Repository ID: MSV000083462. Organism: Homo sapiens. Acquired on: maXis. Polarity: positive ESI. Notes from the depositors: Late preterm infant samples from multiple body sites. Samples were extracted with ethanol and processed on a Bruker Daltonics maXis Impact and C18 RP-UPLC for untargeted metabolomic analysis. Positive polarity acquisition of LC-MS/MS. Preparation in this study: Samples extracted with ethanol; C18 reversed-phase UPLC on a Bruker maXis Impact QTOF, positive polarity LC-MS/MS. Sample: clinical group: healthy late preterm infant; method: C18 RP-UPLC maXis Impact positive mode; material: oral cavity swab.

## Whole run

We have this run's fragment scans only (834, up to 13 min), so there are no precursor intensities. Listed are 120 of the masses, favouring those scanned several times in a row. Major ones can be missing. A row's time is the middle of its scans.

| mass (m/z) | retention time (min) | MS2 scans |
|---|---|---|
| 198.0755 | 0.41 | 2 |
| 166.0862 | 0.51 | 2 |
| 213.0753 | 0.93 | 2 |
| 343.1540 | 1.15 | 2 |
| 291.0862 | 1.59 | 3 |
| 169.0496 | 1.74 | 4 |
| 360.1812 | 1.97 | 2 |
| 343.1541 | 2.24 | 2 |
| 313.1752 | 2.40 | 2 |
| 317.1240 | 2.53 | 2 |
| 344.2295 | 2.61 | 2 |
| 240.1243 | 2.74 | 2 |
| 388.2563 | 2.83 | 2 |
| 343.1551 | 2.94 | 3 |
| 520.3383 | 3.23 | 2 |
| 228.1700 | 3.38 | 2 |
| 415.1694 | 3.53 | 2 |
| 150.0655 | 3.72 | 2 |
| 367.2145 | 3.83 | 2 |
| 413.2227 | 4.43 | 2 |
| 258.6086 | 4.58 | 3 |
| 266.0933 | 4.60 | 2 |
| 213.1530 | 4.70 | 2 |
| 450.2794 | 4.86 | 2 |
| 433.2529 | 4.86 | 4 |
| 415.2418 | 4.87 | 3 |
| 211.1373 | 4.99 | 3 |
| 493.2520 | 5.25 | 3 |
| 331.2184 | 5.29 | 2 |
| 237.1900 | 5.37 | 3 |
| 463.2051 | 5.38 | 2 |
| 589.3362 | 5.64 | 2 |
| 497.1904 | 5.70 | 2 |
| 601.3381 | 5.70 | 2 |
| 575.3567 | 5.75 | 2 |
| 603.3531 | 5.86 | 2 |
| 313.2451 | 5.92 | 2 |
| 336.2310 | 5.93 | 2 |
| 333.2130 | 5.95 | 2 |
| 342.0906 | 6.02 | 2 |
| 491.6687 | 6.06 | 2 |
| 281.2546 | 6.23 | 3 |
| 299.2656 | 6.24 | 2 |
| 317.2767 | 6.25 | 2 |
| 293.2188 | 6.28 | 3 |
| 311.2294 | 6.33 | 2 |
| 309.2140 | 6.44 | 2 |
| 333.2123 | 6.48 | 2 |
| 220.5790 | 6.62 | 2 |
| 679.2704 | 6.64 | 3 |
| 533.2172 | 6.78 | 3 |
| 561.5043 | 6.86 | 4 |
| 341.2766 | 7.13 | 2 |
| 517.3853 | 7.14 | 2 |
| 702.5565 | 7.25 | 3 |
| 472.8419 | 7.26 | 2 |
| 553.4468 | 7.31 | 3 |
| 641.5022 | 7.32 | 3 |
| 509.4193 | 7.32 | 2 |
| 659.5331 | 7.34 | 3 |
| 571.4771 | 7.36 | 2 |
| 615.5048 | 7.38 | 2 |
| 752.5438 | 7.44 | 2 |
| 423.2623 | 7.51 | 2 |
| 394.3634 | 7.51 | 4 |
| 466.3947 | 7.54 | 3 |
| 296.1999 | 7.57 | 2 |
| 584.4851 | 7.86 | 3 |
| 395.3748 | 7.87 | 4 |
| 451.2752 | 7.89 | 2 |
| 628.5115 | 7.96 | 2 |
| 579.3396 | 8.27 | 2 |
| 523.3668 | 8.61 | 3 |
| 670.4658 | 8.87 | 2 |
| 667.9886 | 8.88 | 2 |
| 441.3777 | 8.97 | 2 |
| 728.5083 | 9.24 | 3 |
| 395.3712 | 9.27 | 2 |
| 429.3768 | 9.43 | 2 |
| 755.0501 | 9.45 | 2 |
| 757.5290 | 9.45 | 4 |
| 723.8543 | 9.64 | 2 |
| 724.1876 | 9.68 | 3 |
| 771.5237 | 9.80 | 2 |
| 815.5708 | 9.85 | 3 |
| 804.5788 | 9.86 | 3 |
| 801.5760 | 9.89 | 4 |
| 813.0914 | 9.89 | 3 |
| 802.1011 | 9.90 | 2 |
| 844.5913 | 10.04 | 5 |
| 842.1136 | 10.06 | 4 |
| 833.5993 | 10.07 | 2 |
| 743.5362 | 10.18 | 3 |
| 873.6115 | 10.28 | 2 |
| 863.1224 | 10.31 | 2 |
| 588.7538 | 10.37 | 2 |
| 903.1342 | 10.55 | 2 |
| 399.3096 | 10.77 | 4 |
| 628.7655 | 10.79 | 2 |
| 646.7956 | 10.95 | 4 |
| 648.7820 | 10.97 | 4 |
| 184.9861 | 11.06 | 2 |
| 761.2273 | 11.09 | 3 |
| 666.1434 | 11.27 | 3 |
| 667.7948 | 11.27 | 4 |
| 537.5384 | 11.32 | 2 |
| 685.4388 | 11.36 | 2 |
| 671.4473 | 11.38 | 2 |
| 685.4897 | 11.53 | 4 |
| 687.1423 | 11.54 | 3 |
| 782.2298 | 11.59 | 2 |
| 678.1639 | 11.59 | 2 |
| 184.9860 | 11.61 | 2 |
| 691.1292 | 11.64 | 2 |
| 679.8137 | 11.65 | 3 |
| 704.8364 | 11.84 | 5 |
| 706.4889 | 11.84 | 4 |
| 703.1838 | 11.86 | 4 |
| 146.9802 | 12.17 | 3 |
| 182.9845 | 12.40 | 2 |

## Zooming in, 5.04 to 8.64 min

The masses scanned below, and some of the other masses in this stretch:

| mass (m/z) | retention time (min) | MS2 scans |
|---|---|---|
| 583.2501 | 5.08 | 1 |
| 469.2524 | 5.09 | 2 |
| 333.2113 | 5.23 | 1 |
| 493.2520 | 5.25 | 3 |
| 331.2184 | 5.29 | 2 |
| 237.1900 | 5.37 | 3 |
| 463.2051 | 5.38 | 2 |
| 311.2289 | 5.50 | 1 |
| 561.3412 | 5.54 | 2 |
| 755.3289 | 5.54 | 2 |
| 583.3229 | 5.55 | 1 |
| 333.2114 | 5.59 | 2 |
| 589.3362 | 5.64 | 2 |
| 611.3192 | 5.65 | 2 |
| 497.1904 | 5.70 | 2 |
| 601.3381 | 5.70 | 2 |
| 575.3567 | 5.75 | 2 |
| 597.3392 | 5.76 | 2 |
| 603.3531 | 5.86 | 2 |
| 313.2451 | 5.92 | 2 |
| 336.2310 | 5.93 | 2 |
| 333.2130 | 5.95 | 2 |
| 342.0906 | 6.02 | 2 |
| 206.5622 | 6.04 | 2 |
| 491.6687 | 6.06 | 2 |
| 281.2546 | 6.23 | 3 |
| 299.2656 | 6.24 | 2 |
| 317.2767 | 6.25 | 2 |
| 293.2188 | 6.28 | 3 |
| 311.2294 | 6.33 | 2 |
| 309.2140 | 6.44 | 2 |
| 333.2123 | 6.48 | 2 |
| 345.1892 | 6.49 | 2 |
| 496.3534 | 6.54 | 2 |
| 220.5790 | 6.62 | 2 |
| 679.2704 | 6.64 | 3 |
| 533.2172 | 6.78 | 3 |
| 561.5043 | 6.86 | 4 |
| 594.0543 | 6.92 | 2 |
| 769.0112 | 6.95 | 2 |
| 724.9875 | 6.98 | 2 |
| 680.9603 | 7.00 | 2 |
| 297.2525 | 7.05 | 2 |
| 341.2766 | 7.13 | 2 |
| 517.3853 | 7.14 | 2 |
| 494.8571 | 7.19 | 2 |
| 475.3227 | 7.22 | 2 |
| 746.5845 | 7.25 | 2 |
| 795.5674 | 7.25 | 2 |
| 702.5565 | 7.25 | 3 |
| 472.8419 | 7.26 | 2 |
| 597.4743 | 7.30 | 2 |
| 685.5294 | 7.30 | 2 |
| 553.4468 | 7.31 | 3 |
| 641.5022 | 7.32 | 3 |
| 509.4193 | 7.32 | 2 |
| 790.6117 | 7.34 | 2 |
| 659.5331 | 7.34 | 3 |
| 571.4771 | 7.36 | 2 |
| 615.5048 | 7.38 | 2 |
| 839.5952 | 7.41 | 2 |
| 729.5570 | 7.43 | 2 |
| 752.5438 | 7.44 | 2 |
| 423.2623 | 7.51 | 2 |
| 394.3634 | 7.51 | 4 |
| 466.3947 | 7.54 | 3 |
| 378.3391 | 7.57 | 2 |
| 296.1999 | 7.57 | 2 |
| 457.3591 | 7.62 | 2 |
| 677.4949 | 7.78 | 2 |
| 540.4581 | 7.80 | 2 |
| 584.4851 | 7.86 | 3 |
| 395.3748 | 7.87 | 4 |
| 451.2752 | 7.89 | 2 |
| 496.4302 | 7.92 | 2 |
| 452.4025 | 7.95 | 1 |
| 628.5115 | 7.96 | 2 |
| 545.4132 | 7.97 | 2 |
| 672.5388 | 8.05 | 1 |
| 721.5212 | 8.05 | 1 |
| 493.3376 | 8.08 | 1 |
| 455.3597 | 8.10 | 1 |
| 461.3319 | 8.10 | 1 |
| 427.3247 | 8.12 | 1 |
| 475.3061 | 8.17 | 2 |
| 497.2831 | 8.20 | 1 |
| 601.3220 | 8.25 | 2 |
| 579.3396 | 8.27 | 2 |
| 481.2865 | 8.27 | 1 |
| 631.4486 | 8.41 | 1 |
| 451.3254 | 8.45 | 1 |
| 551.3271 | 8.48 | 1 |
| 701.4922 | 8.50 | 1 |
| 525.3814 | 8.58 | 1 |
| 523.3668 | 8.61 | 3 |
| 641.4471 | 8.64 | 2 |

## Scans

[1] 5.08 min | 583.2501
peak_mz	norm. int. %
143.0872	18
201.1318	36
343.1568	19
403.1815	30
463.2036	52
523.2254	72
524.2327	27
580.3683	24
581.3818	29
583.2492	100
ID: Ion formula probably C33H35N4O6+. A better scan would help confirm this.
Ranked candidates for C33H34N4O6 [M+H]+:
C=CC1=C(C)C(=O)NC1=Cc1[nH]c(Cc2[nH]c3c(c2CCC(=O)O)C(C)C2=C(C=C)C(=O)NC2=C3)c(CCC(=O)O)c1C 0.05
C=Cc1c(C=C2NC(=O)C(CCC(=O)O)=C2C)[nH]c(C=c2[nH]c(=CC3=NC(=O)C(CCC(=O)O)=C3C)c(C)c2C=C)c1C 0.05
C=CC1=C(C)C(=Cc2[nH]c(C=C3NC(=O)C(CCC(=O)O)=C3C)c(C)c2C=C)N=C1C=C1NC(=O)C(CCC(=O)O)=C1C 0.03
other 0.87
Fragment ions:
143.0872: C11H11+
523.2254: C32H31N2O5+ (loss of CH4N2O)
583.2492: precursor

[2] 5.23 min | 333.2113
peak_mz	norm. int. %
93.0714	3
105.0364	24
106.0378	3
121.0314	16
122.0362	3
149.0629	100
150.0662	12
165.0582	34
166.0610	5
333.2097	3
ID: Formula candidates: C17H33O4S+, score 0.10. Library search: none.

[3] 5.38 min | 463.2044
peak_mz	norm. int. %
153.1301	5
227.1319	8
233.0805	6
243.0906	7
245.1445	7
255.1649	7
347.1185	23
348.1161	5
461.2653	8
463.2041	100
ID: Formula: undetermined. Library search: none.

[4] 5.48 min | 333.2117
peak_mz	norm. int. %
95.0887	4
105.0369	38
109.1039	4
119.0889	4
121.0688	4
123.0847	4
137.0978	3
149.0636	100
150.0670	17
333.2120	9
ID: Formula candidates: C17H33O4S+, score 0.08. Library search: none.

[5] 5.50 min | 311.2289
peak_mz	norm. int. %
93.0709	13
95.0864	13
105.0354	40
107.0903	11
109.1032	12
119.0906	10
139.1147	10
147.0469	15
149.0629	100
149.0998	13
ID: By mass alone: 109.1032 C8H13+, 95.0864 C7H11+, 93.0709 C7H9+. Formula: undetermined. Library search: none.

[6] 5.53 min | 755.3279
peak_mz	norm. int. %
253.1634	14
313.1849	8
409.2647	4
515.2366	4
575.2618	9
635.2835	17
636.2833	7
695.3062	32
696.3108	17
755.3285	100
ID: Losses from the precursor: C2H4O2 to 695.3062, C6H12O6 to 575.2618. Formula: undetermined. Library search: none.

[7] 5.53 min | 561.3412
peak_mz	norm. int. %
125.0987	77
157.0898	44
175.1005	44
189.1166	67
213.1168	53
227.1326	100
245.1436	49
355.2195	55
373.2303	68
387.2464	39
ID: Formula: undetermined. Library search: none.

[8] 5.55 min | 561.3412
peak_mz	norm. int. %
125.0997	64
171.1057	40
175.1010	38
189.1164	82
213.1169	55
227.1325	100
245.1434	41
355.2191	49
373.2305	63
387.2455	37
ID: Formula: undetermined. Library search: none.

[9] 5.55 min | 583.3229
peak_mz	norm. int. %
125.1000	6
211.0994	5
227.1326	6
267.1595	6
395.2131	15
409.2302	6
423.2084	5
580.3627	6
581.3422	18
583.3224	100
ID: Formula: undetermined. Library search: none.

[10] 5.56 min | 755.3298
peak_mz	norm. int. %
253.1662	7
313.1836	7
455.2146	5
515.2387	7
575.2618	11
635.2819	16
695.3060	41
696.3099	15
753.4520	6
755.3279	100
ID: Losses from the precursor: C2H4O2 to 695.3060, C6H12O6 to 575.2618. Formula: undetermined. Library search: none.

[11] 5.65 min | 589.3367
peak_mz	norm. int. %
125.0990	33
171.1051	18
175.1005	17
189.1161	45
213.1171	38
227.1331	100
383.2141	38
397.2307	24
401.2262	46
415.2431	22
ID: Formula: undetermined. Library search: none.

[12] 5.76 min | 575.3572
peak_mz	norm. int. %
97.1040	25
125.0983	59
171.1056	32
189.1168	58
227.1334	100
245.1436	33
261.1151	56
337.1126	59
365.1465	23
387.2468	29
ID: Formula: undetermined. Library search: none.

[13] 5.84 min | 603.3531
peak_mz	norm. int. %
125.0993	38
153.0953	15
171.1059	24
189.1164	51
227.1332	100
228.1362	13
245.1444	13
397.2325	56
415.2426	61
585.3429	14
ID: Losses from the precursor: H2O to 585.3429. Formula: undetermined. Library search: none.

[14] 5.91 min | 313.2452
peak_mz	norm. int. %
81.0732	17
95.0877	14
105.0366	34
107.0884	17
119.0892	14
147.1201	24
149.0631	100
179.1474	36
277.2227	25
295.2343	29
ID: Losses from the precursor: H2O to 295.2343, 2 H2O to 277.2227. Formula: undetermined. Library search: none.

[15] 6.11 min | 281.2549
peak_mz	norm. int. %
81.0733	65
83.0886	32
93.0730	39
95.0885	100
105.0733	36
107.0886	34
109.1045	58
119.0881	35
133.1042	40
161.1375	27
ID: Formula: undetermined. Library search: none.

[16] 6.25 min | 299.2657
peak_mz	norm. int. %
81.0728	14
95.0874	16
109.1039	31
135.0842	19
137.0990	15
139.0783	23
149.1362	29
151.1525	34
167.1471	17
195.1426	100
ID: By mass alone: 95.0874 C7H11+. Formula: undetermined. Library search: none.

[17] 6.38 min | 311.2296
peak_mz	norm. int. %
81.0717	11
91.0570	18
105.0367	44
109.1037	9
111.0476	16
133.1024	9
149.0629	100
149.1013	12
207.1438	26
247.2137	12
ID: Losses from the precursor: CH2O2 + H2O to 247.2137. By mass alone: 81.0717 C6H9+. Formula: undetermined. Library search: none.

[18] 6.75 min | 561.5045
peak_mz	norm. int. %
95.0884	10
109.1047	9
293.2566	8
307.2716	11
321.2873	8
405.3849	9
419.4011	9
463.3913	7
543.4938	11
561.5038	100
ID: Losses from the precursor: H2O to 543.4938. Formula: undetermined. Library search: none.

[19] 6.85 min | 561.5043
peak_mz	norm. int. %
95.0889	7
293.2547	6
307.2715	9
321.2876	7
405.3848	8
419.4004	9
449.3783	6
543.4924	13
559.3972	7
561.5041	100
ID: Losses from the precursor: H2O to 543.4924. Formula candidates: C35H65N2O3+, score 0.38. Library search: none.

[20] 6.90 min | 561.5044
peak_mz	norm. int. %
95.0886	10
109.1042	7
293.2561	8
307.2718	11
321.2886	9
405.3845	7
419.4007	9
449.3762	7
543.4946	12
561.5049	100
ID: Losses from the precursor: H2O to 543.4946. Formula: undetermined. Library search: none.

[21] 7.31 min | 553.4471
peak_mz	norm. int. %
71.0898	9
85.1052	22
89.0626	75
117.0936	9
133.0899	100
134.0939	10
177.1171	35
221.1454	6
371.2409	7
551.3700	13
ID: Ion formula probably C28H61N2O8+. Another ion of the same compound would help confirm this.
Fragment ions:
371.2409: C15H35N2O8+

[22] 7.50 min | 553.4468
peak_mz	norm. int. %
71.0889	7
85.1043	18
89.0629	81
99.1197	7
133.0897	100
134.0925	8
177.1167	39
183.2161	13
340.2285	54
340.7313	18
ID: Ion formula probably C28H61N2O8+. Another ion of the same compound would help confirm this. Some main peaks are unassigned, so the spectrum may be mixed.

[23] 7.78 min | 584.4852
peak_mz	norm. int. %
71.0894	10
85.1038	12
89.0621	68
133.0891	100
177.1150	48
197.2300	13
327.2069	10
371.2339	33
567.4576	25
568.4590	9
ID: Ion formula probably C34H66NO6+. This spectrum alone may not be enough to confirm it.
Fragment ions:
567.4576: C34H63O6+ (loss of NH3)

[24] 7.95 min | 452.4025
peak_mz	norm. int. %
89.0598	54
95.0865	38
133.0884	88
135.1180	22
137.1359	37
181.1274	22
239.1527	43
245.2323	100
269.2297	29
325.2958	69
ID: By mass alone: 135.1180 C10H15+, 95.0865 C7H11+, 89.0598 C4H9O2+. Commonly read as 89.0598 (polyethylene glycol unit), though other structures fit. Formula: undetermined. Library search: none.

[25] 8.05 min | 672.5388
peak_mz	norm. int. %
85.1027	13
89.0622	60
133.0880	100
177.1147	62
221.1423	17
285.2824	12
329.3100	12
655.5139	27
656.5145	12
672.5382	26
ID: Ion formula probably C38H74NO8+. A better scan would help confirm this.
Fragment ions:
85.1027: C6H13+
285.2824: C18H37O2+
655.5139: C38H71O8+ (loss of NH3)
672.5382: precursor

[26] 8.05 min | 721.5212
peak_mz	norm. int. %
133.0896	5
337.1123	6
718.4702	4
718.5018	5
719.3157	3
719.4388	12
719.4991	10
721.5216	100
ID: Ion formula probably C40H74NaO9+. Another ion of the same compound would help confirm this.

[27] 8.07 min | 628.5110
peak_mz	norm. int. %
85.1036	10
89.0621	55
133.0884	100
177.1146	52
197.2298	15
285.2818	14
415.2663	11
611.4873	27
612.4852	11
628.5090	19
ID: Losses from the precursor: NH3 to 611.4873. Formula: undetermined. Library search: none.

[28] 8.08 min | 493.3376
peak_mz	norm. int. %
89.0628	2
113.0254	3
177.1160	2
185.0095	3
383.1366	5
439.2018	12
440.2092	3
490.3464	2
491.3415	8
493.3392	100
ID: Ion formula probably C29H46N2NaO3+. Another ion of the same compound would help confirm this.

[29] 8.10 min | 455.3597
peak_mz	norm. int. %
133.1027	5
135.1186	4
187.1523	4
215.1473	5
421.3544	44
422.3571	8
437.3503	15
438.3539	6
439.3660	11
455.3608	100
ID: Losses from the precursor: H2O to 437.3503. By mass alone: 135.1186 C10H15+. Formula: undetermined. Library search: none.

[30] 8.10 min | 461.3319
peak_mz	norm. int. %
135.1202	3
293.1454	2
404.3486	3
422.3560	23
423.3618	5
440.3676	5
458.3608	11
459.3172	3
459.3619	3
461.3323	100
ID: Formula: undetermined. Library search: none.

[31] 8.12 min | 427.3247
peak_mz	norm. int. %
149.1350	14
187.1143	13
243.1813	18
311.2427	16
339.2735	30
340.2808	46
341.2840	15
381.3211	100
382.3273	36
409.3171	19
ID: Ion formula probably C28H43O3+. A better scan would help confirm this.

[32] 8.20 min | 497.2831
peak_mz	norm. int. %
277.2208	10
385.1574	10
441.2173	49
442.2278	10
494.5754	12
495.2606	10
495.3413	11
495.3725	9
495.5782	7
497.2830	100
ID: Ion formula probably C24H41N4O5S+. A better scan would help confirm this.
Ranked candidates for C24H40N4O5S [M+H]+:
Cc1c(C)c(S(=O)(=O)NC(N)=NCCCC(N)C(=O)OC(C)(C)C)c(C)c2c1OC(C)(C)CC2 0.30
Cc1c(C)c(S(=O)(=O)NC(N)=NCCCCNC(=O)OC(C)(C)C)c(C)c2c1OC(C)(C)CC2 0.04
other 0.66
Fragment ions:
385.1574: C16H25N4O5S+
441.2173: C20H33N4O5S+ (loss of C4H8)
497.2830: precursor

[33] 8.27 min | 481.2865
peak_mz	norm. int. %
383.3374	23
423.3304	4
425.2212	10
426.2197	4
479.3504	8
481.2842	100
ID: Ion formula probably C32H37N2O2+. A better scan would help confirm this.

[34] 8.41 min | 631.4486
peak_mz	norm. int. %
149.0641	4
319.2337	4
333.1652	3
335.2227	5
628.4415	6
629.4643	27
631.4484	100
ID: Ion formula probably C36H62NaO7+. What was isolated is the M+2 isotope of that ion.

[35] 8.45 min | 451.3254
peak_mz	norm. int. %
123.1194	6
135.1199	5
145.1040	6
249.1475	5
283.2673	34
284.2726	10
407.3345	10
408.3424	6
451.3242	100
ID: Ion formula probably C30H43O3+. A better scan would help confirm this.

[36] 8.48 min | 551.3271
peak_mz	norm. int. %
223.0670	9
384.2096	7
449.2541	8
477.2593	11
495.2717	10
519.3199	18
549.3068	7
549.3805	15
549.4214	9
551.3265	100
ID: C33H44FN2O4+; most likely C33H43FN2O4 as [M+H]+. No structure assigned. A better scan would help confirm this.
Ranked candidates for C33H43FN2O4 [M+H]+:
Cc1nc2c(cc(C3CCC(C)(C)CC3)n2C)c(-c2cc(F)c3c(c2C)CCCO3)c1C(OC(C)(C)C)C(=O)O 0.27
other 0.73
Fragment ions:
223.0670: C14H8FN2+
449.2541: C29H34FO3+
477.2593: C29H34FN2O3+ (loss of C4H10O)
495.2717: C29H36FN2O4+ (loss of C4H8)
519.3199: C32H43N2O4+ (loss of CHF)
551.3265: precursor

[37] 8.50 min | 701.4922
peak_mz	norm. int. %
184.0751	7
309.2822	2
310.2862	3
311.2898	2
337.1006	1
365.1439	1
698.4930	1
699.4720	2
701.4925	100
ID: Formula candidates: C42H70O6P+, score 0.09. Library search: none.

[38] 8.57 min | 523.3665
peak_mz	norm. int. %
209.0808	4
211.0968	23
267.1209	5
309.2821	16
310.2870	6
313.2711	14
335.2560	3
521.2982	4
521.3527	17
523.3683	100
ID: Formula candidates: C30H51O7+, score 0.22. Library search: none.

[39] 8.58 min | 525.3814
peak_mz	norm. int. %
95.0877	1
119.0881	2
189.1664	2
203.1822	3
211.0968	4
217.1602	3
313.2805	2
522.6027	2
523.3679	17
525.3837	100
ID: Ion formula C28H54NaO7+; adduct and structure open. A better scan would help confirm this.

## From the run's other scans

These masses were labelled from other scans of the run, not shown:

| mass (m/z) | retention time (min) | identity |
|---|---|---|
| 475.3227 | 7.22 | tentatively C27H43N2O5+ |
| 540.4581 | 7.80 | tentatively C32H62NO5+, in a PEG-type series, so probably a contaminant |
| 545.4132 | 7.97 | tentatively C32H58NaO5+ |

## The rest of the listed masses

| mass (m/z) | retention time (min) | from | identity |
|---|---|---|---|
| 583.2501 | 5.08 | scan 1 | tentatively C33H35N4O6+ |
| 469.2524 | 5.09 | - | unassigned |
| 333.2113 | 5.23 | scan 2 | unassigned |
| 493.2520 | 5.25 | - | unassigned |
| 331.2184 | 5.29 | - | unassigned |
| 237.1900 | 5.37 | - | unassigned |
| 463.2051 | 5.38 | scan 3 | unassigned |
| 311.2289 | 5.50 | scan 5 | unassigned |
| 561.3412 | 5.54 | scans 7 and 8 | unassigned |
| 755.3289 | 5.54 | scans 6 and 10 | unassigned |
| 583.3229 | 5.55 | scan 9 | unassigned |
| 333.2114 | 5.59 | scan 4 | unassigned |
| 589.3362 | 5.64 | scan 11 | unassigned |
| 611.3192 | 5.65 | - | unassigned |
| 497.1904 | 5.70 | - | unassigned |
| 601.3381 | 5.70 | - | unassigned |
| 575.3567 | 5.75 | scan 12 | unassigned |
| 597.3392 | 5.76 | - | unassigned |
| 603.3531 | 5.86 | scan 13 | unassigned |
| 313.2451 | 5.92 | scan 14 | unassigned |
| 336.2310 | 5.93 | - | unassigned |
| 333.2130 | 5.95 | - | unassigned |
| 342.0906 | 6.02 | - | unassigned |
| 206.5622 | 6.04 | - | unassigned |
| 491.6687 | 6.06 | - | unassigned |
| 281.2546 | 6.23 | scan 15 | unassigned |
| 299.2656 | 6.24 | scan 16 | unassigned |
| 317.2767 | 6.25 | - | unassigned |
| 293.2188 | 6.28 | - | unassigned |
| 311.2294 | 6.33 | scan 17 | unassigned |
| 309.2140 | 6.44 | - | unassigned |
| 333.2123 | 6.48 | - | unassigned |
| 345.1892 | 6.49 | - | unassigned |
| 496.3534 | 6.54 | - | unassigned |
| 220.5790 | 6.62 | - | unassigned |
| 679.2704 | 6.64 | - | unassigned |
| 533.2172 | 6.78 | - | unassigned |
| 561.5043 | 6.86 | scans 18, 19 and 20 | unassigned |
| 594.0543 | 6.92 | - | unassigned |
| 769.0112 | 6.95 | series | likely an ethoxylated polymer, in a series with steps of C2H4O |
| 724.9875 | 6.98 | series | likely an ethoxylated polymer, in a series with steps of C2H4O |
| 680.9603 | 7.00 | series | likely an ethoxylated polymer, in a series with steps of C2H4O |
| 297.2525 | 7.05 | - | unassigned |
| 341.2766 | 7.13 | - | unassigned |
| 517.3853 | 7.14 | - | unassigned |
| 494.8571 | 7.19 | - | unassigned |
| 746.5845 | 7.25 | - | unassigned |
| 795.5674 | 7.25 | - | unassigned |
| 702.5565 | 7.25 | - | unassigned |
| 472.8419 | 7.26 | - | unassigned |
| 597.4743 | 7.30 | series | likely an ethoxylated polymer, in a series with steps of C2H4O |
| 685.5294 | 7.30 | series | likely an ethoxylated polymer, in a series with steps of C2H4O |
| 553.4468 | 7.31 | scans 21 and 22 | tentatively C28H61N2O8+ |
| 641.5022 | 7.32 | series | likely an ethoxylated polymer, in a series with steps of C2H4O |
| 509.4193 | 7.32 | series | likely an ethoxylated polymer, in a series with steps of C2H4O |
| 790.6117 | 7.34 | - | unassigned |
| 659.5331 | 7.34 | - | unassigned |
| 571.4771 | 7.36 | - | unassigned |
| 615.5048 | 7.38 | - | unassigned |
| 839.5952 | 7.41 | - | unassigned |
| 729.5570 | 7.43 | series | likely an ethoxylated polymer, in a series with steps of C2H4O |
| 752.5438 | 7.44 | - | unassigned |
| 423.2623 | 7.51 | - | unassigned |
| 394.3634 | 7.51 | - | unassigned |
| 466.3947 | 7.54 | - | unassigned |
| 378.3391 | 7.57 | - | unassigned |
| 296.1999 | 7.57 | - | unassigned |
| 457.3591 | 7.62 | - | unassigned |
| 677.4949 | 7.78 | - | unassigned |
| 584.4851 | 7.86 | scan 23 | tentatively C34H66NO6+, in a PEG-type series, so probably a contaminant |
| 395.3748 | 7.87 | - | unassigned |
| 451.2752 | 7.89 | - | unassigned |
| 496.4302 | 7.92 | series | likely an ethoxylated polymer, in a series with steps of C2H4O |
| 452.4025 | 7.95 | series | likely an ethoxylated polymer, in a series with steps of C2H4O |
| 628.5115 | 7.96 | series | likely an ethoxylated polymer, in a series with steps of C2H4O |
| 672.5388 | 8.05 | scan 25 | tentatively C38H74NO8+, in a PEG-type series, so probably a contaminant |
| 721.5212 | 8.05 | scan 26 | tentatively C40H74NaO9+ |
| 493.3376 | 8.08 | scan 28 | tentatively C29H46N2NaO3+ |
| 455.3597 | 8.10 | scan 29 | unassigned |
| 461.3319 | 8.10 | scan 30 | unassigned |
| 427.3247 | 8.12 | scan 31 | tentatively C28H43O3+ |
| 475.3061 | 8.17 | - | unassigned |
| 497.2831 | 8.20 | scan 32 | tentatively C24H41N4O5S+ |
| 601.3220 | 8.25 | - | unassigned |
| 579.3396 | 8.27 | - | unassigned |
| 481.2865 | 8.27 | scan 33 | tentatively C32H37N2O2+ |
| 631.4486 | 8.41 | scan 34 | perhaps an isotope peak of C36H62NaO7+ |
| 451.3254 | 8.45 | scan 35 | tentatively C30H43O3+ |
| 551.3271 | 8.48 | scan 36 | probably C33H43FN2O4 [M+H]+ |
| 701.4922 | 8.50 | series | likely an ethoxylated polymer, in a series with steps of C2H4O |
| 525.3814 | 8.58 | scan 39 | probably C28H54NaO7+, in a PEG-type series, so probably a contaminant |
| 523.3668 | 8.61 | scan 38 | unassigned |
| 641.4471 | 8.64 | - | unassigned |